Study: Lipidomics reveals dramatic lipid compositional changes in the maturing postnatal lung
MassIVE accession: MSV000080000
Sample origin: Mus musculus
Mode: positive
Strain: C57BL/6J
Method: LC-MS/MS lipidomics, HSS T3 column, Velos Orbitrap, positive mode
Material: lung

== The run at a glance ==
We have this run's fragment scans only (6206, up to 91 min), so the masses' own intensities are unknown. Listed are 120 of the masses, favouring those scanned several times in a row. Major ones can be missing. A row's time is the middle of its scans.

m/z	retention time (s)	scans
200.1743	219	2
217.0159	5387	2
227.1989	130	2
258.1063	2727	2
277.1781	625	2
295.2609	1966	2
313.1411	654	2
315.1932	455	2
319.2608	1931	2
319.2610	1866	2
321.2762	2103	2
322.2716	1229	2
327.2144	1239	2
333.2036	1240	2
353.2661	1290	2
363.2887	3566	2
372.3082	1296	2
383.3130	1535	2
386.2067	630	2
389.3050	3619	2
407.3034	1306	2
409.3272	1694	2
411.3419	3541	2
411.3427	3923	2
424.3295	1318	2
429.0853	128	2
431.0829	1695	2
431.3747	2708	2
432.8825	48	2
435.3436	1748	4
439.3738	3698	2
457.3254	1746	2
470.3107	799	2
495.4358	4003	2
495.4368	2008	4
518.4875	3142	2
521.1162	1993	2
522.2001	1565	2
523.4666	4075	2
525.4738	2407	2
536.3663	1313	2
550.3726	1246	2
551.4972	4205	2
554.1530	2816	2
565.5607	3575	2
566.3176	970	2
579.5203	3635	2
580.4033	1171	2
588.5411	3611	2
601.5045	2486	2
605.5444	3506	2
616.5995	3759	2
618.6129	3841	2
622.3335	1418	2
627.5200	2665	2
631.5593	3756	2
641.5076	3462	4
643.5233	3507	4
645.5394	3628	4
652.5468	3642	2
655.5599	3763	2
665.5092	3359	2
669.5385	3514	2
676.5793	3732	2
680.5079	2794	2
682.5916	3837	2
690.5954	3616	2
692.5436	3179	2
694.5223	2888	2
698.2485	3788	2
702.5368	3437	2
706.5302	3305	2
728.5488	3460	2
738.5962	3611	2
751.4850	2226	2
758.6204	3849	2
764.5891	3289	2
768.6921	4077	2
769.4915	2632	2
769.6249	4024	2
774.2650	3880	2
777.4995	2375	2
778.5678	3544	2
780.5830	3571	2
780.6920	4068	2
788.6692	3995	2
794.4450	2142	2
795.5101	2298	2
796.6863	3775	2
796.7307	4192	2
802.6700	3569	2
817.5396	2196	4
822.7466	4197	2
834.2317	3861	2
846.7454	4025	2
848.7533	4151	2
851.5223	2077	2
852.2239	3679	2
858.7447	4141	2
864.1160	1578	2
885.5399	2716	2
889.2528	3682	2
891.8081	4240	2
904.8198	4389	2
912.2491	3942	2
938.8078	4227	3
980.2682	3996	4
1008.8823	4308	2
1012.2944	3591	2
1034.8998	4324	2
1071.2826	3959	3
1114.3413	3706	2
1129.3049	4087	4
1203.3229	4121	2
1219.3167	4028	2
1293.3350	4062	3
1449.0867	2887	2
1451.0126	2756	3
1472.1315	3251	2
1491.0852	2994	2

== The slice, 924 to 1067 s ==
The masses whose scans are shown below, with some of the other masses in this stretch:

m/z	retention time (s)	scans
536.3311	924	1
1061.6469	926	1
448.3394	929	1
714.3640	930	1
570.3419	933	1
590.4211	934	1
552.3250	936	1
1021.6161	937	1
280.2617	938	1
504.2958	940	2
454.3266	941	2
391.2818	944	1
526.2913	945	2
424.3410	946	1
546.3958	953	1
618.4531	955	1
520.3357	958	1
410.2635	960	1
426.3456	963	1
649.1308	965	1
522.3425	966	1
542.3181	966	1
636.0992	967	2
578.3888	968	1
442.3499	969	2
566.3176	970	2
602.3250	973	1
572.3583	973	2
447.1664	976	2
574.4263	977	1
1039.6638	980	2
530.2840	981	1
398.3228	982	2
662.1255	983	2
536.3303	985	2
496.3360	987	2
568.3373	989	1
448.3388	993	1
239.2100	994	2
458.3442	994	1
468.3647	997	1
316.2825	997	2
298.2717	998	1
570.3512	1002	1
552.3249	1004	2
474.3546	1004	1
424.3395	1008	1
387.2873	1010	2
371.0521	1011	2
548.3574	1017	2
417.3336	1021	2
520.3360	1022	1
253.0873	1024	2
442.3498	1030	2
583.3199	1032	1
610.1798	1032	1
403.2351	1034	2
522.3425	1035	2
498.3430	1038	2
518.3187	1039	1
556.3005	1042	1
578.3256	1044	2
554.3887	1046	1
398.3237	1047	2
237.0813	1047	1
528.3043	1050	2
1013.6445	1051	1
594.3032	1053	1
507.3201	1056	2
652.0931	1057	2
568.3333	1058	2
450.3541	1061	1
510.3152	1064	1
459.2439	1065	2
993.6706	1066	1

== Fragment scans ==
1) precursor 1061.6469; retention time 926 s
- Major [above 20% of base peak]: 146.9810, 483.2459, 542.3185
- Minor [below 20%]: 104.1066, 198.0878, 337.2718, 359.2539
Ion formula C52H100N2NaO14P2+; adduct and structure open. (p = 0.90).
Assigned peaks:
- 146.9810 C2H5NaO4P+
- 104.1066 C5H14NO+

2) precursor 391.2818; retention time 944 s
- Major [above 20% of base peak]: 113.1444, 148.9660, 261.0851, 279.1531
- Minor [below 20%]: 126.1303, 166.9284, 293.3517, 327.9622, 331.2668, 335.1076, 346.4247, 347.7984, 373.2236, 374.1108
Tentative composition C24H39O4+. Some main peaks are unassigned, so the spectrum may be mixed.

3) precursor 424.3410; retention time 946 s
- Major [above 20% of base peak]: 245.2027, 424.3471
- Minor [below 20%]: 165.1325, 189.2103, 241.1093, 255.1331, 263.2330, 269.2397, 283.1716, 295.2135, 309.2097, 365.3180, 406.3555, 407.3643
Formula: undetermined. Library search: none.

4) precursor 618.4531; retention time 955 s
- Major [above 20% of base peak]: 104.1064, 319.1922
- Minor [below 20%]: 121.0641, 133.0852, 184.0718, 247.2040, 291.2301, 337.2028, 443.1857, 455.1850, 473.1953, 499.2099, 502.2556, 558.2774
By mass alone: 104.1064 C5H14NO+. Often a marker: 104.1064 (choline); isomers are possible. Tentative formulas, best first: C33H64NO9+, score 0.32. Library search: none.

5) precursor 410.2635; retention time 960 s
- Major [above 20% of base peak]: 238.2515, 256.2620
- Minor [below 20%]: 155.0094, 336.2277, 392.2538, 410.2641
Lipid LPE O-14:1 (C19H40NO6P, [M+H]+); chains and positions are not fixed. (p = 0.92).
Assigned peaks:
- 410.2641 C19H41NO6P+ precursor
- 392.2538 C19H39NO5P+
- 336.2277 C16H35NO4P+
- 256.2620 C16H34NO+
- 238.2515 C16H32N+

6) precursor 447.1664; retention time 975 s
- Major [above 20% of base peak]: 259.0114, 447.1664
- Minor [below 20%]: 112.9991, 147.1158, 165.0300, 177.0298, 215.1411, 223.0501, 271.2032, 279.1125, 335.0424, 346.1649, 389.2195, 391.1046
Losses from the precursor: C4H8 to 391.1046. By mass alone: 147.1158 C11H15+. Formula: undetermined. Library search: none.

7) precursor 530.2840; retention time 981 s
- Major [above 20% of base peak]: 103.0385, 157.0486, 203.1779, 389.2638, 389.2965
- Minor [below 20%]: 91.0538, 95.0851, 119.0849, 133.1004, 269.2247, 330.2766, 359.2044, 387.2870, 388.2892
C26H45NO8P+; most likely C26H44NO8P as [M+H]+. No structure assigned. (p = 0.96). Class: Glycerophospholipids.
Assigned peaks:
- 387.2870 C25H39O3+
- 330.2766 C22H36NO+
- 269.2247 C20H29+
- 203.1779 C15H23+
- 157.0486 C7H9O4+
- 133.1004 C10H13+
- 119.0849 C9H11+
- 103.0385 C4H7O3+
- 95.0851 C7H11+
- 91.0538 C7H7+
Chance of each structure for C26H44NO8P [M+H]+:
- CCCCCC=CCC=CCC=CCC=CCCCC(=O)OCC(COP(=O)(O)OCCN)OC=O (in silico): 0.07
- CCCCCC=CCC=CCC=CCC=CCCCC(=O)OC(COC=O)COP(=O)(O)OCCN (in silico): 0.06
- other: 0.87

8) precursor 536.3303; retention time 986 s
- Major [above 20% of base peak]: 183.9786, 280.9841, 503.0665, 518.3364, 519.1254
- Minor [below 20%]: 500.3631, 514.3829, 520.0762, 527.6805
Ion formula C26H51NO8P+; adduct and structure open. This scan alone may not settle the call. Some main peaks are unassigned, so the spectrum may be mixed.

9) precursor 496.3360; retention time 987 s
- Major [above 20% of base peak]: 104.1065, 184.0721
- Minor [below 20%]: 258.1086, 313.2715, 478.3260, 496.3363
Level 3: LPC 16:0 | C24H50NO7P | [M+H]+.
Assigned peaks:
- 496.3363 C24H51NO7P+ precursor
- 478.3260 C24H49NO6P+
- 184.0721 C5H15NO4P+
- 104.1065 C5H14NO+

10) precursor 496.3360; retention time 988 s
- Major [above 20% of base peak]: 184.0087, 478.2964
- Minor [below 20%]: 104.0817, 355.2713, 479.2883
Ion formula C24H51NO7P+; adduct and structure open. This scan alone may not settle the call. Some main peaks are unassigned, so the spectrum may be mixed.

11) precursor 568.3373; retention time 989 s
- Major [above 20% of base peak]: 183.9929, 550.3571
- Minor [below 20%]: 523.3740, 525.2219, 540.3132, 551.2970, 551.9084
Tentative composition C30H51NO7P+. This scan alone may not settle the call. Some main peaks are unassigned, so the spectrum may be mixed.

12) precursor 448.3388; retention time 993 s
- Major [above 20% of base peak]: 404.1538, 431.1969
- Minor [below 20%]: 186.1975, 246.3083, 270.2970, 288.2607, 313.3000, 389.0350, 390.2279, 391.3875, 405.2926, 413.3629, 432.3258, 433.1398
Tentative composition C27H46NO4+. Some main peaks are unassigned, so the spectrum may be mixed.

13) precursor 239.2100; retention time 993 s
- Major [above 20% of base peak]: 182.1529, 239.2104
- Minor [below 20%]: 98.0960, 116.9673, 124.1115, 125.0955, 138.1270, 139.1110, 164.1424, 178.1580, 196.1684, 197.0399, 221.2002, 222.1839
C14H27N2O+; most likely C14H26N2O as [M+H]+. No structure assigned. (p = 0.72).
Assigned peaks:
- 239.2104 C14H27N2O+ precursor
- 222.1839 C14H24NO+
- 221.2002 C14H25N2+
- 196.1684 C12H22NO+
- 182.1529 C11H20NO+
- 178.1580 C12H20N+
- 164.1424 C11H18N+
- 139.1110 C9H15O+
- 138.1270 C9H16N+
- 125.0955 C8H13O+
- 124.1115 C8H14N+
- 98.0960 C6H12N+

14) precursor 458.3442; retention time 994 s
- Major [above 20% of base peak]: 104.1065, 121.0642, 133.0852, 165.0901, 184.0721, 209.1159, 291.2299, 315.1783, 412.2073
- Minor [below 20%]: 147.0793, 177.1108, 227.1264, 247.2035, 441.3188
Losses from the precursor: NH3 to 441.3188. By mass alone: 121.0642 C8H9O+, 104.1065 C5H14NO+. Often a marker: 104.1065 (choline); isomers are possible. Formula: undetermined. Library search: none.

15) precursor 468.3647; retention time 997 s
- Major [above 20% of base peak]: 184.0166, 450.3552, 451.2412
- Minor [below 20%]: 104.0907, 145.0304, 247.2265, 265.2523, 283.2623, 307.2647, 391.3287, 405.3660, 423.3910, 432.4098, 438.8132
Tentative composition C27H50NO5+. (p = 0.80).
Assigned peaks:
- 450.3552 C27H48NO4+
- 283.2623 C18H35O2+
- 247.2265 C14H31O3+

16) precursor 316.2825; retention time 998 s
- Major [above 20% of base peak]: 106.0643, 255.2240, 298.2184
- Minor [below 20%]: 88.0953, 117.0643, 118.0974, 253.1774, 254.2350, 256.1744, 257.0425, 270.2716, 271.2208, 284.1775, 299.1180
Tentative composition C18H38NO3+. Some main peaks are unassigned, so the spectrum may be mixed.

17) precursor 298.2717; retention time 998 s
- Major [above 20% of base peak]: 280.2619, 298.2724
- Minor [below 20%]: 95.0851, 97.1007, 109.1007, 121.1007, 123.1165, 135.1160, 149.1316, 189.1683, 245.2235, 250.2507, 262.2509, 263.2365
Tentatively the lipid SPB 18:2;O2 (C18H35NO2, [M+H]+). (p = 0.60).
Assigned peaks:
- 298.2724 C18H36NO2+ precursor
- 280.2619 C18H34NO+
- 263.2365 C18H31O+
- 262.2509 C18H32N+
- 250.2507 C17H32N+
- 245.2235 C18H29+
- 149.1316 C11H17+
- 135.1160 C10H15+
- 109.1007 C8H13+
- 97.1007 C7H13+
- 95.0851 C7H11+

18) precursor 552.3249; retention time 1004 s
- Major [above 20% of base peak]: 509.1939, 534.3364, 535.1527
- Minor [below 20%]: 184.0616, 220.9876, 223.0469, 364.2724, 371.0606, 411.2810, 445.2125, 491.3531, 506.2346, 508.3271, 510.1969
Tentative composition C26H51NO9P+. This scan alone may not settle the call. Some main peaks are unassigned, so the spectrum may be mixed.

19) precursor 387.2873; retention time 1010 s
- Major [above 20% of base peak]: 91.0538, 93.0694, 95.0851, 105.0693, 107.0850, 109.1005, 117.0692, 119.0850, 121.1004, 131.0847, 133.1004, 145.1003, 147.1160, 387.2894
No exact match. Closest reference: *OCC1CO1 with * = one 20:4 acyl chain ([M+H]+ 361.2737), shifted by +26.0157 (+C2H2). Likely C25H38O3, observed as [M+H]+. Suggests C2H2 more (two carbons and a double bond). The link is tentative.
Assigned peaks:
- 387.2894 C25H39O3+ precursor
- 147.1160 C11H15+
- 145.1003 C11H13+
- 133.1004 C10H13+
- 131.0847 C10H11+
- 121.1004 C9H13+
- 119.0850 C9H11+
- 117.0692 C9H9+
- 109.1005 C8H13+
- 107.0850 C8H11+
- 105.0693 C8H9+
- 95.0851 C7H11+
- 93.0694 C7H9+
- 91.0538 C7H7+

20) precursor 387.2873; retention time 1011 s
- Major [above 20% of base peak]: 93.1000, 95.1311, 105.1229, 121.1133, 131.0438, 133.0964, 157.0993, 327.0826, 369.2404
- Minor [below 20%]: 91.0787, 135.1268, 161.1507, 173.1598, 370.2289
Ion formula C25H39O3+; adduct and structure open. This scan alone may not settle the call. Some main peaks are unassigned, so the spectrum may be mixed.

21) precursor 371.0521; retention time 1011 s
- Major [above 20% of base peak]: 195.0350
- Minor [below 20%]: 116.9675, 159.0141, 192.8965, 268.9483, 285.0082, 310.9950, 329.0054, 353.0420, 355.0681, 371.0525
Reads as metal adduct ion. This scan alone may not settle the call. (p = 0.73)

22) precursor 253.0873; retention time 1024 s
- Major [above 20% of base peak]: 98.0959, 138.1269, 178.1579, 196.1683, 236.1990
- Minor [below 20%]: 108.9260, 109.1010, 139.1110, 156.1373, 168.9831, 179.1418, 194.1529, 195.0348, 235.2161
Formula: undetermined. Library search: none.

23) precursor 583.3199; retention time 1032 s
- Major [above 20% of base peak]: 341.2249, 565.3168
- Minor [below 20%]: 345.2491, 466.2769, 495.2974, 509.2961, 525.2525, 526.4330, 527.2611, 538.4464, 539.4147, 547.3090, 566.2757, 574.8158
Tentative composition C32H48NaO8+. This scan alone may not settle the call.

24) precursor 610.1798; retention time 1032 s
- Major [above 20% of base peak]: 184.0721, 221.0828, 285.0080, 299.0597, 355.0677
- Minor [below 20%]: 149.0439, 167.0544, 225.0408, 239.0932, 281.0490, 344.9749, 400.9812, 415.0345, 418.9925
Reads as siloxane background ion. (p = 0.95)

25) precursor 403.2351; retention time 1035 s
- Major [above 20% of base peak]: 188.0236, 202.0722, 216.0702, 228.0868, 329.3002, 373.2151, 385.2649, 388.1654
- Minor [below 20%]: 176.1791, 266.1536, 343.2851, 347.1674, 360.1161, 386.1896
Tentative composition C26H31N2O2+. This scan alone may not settle the call.

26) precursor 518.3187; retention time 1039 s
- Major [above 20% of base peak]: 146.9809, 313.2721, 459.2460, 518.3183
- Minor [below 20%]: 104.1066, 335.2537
Tentatively the lipid LPC 16:0 (C24H50NO7P, [M+Na]+). (p = 0.64).
Assigned peaks:
- 518.3183 C24H50NNaO7P+ precursor
- 459.2460 C21H41NaO7P+
- 313.2721 C19H37O3+
- 146.9809 C2H5NaO4P+

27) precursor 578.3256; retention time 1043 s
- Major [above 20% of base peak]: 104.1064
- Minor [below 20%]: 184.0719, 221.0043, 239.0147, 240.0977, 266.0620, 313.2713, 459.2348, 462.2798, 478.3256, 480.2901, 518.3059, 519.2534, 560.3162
By mass alone: 104.1064 C5H14NO+. Often a marker: 104.1064 (choline); isomers are possible. Tentative formulas, best first: C29H49NNaO9+, score 0.13. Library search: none.

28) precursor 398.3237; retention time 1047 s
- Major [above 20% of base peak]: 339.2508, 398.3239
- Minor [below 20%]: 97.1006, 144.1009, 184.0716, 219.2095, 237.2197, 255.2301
Ion formula C23H44NO4+; adduct and structure open. (p = 1.00). Class: Fatty Acyls.
Assigned peaks:
- 398.3239 C23H44NO4+ precursor
- 339.2508 C20H35O4+
- 255.2301 C16H31O2+
- 237.2197 C16H29O+
- 144.1009 C7H14NO2+

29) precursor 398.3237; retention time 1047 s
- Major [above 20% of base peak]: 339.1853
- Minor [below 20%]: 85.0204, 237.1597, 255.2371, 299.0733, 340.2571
Ion formula C23H44NO4+; adduct and structure open. This scan alone may not settle the call. Some main peaks are unassigned, so the spectrum may be mixed.

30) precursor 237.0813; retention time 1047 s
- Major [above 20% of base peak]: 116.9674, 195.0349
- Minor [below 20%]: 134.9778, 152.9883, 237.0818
Reads as inorganic or metal-containing ion. (p = 0.93)

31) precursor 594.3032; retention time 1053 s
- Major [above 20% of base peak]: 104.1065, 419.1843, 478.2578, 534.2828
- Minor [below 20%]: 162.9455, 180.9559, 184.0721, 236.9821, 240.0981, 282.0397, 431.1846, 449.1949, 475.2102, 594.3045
Losses from the precursor: C2H4O2 to 534.2828. By mass alone: 104.1065 C5H14NO+. Often a marker: 104.1065 (choline); isomers are possible. Tentative formulas, best first: C29H49NNaO8S+, score 0.12. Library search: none.

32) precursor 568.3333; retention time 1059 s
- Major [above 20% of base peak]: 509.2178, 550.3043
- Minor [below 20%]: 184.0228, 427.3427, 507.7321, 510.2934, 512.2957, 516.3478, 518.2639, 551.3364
Ion formula C30H51NO7P+; adduct and structure open. This scan alone may not settle the call. Some main peaks are unassigned, so the spectrum may be mixed.

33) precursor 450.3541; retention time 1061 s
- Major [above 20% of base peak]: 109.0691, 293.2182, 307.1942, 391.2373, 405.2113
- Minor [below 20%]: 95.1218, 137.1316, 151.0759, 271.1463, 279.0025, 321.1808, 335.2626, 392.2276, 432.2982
Tentative composition C27H48NO4+. This scan alone may not settle the call.

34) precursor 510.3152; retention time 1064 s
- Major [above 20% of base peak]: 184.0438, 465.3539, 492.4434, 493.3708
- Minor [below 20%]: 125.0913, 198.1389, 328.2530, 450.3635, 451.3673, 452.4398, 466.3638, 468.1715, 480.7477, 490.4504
Tentative composition C24H49NO8P+. Some main peaks are unassigned, so the spectrum may be mixed.

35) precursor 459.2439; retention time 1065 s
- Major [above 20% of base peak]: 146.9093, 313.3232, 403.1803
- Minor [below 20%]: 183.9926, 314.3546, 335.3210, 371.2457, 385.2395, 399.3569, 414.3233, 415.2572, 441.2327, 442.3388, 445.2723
Tentative composition C21H41NaO7P+. This scan alone may not settle the call. Some main peaks are unassigned, so the spectrum may be mixed.

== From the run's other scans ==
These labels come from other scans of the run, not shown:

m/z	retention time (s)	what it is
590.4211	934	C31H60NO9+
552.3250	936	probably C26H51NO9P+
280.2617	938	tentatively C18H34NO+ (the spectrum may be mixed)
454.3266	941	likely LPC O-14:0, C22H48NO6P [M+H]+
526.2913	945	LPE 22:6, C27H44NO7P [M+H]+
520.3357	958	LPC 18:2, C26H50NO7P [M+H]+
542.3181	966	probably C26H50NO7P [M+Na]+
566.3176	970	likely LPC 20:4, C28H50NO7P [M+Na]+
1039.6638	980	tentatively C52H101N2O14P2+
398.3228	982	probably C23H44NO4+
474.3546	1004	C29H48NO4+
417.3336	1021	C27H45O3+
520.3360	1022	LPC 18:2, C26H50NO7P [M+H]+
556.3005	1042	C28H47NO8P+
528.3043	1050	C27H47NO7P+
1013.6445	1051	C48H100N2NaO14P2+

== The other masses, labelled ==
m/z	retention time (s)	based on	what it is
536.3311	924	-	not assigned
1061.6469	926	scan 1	C52H100N2NaO14P2+
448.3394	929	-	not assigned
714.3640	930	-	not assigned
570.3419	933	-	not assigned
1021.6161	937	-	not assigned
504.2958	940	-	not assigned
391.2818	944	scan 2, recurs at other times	tentatively C24H39O4+ (the spectrum may be mixed) (perhaps background, or a peak's tail)
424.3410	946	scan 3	not assigned
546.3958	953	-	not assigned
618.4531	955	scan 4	not assigned
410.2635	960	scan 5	LPE O-14:1, C19H40NO6P [M+H]+
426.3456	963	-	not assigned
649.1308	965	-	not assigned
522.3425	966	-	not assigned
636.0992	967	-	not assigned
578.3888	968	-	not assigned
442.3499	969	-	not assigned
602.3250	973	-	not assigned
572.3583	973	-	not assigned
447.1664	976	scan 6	not assigned
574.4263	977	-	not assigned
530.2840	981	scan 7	probably C26H44NO8P [M+H]+
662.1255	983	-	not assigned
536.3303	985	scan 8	probably C26H51NO8P+ (the spectrum may be mixed)
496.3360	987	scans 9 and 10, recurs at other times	LPC 16:0, C24H50NO7P [M+H]+ (perhaps background, or a peak's tail)
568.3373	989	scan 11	tentatively C30H51NO7P+ (the spectrum may be mixed)
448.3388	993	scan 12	tentatively C27H46NO4+ (the spectrum may be mixed)
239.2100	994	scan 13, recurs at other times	probably C14H26N2O [M+H]+ (perhaps background, or a peak's tail)
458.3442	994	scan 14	not assigned
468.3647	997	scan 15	tentatively C27H50NO5+
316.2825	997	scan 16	tentatively C18H38NO3+ (the spectrum may be mixed)
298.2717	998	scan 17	tentatively SPB 18:2;O2, C18H35NO2 [M+H]+
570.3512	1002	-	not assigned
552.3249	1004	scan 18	tentatively C26H51NO9P+ (the spectrum may be mixed)
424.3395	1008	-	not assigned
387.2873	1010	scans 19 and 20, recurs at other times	probably C25H38O3 [M+H]+ (perhaps background, or a peak's tail)
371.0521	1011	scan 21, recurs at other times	probably a metal adduct ion (perhaps background, or a peak's tail)
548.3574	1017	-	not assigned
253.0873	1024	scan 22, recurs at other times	not assigned (perhaps background, or a peak's tail)
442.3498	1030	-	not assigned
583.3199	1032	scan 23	tentatively C32H48NaO8+
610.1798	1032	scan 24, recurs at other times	probably a siloxane background ion (perhaps background, or a peak's tail)
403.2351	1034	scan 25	tentatively C26H31N2O2+
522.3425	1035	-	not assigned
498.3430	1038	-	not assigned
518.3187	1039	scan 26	tentatively LPC 16:0, C24H50NO7P [M+Na]+
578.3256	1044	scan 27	not assigned
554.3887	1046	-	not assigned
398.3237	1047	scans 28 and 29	C23H44NO4+
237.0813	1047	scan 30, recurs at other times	probably an inorganic or metal-containing ion (perhaps background, or a peak's tail)
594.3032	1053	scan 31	not assigned
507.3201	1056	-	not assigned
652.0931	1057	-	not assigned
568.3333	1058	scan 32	probably C30H51NO7P+ (the spectrum may be mixed)
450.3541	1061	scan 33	tentatively C27H48NO4+
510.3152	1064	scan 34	tentatively C24H49NO8P+ (the spectrum may be mixed)
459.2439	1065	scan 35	tentatively C21H41NaO7P+ (the spectrum may be mixed)
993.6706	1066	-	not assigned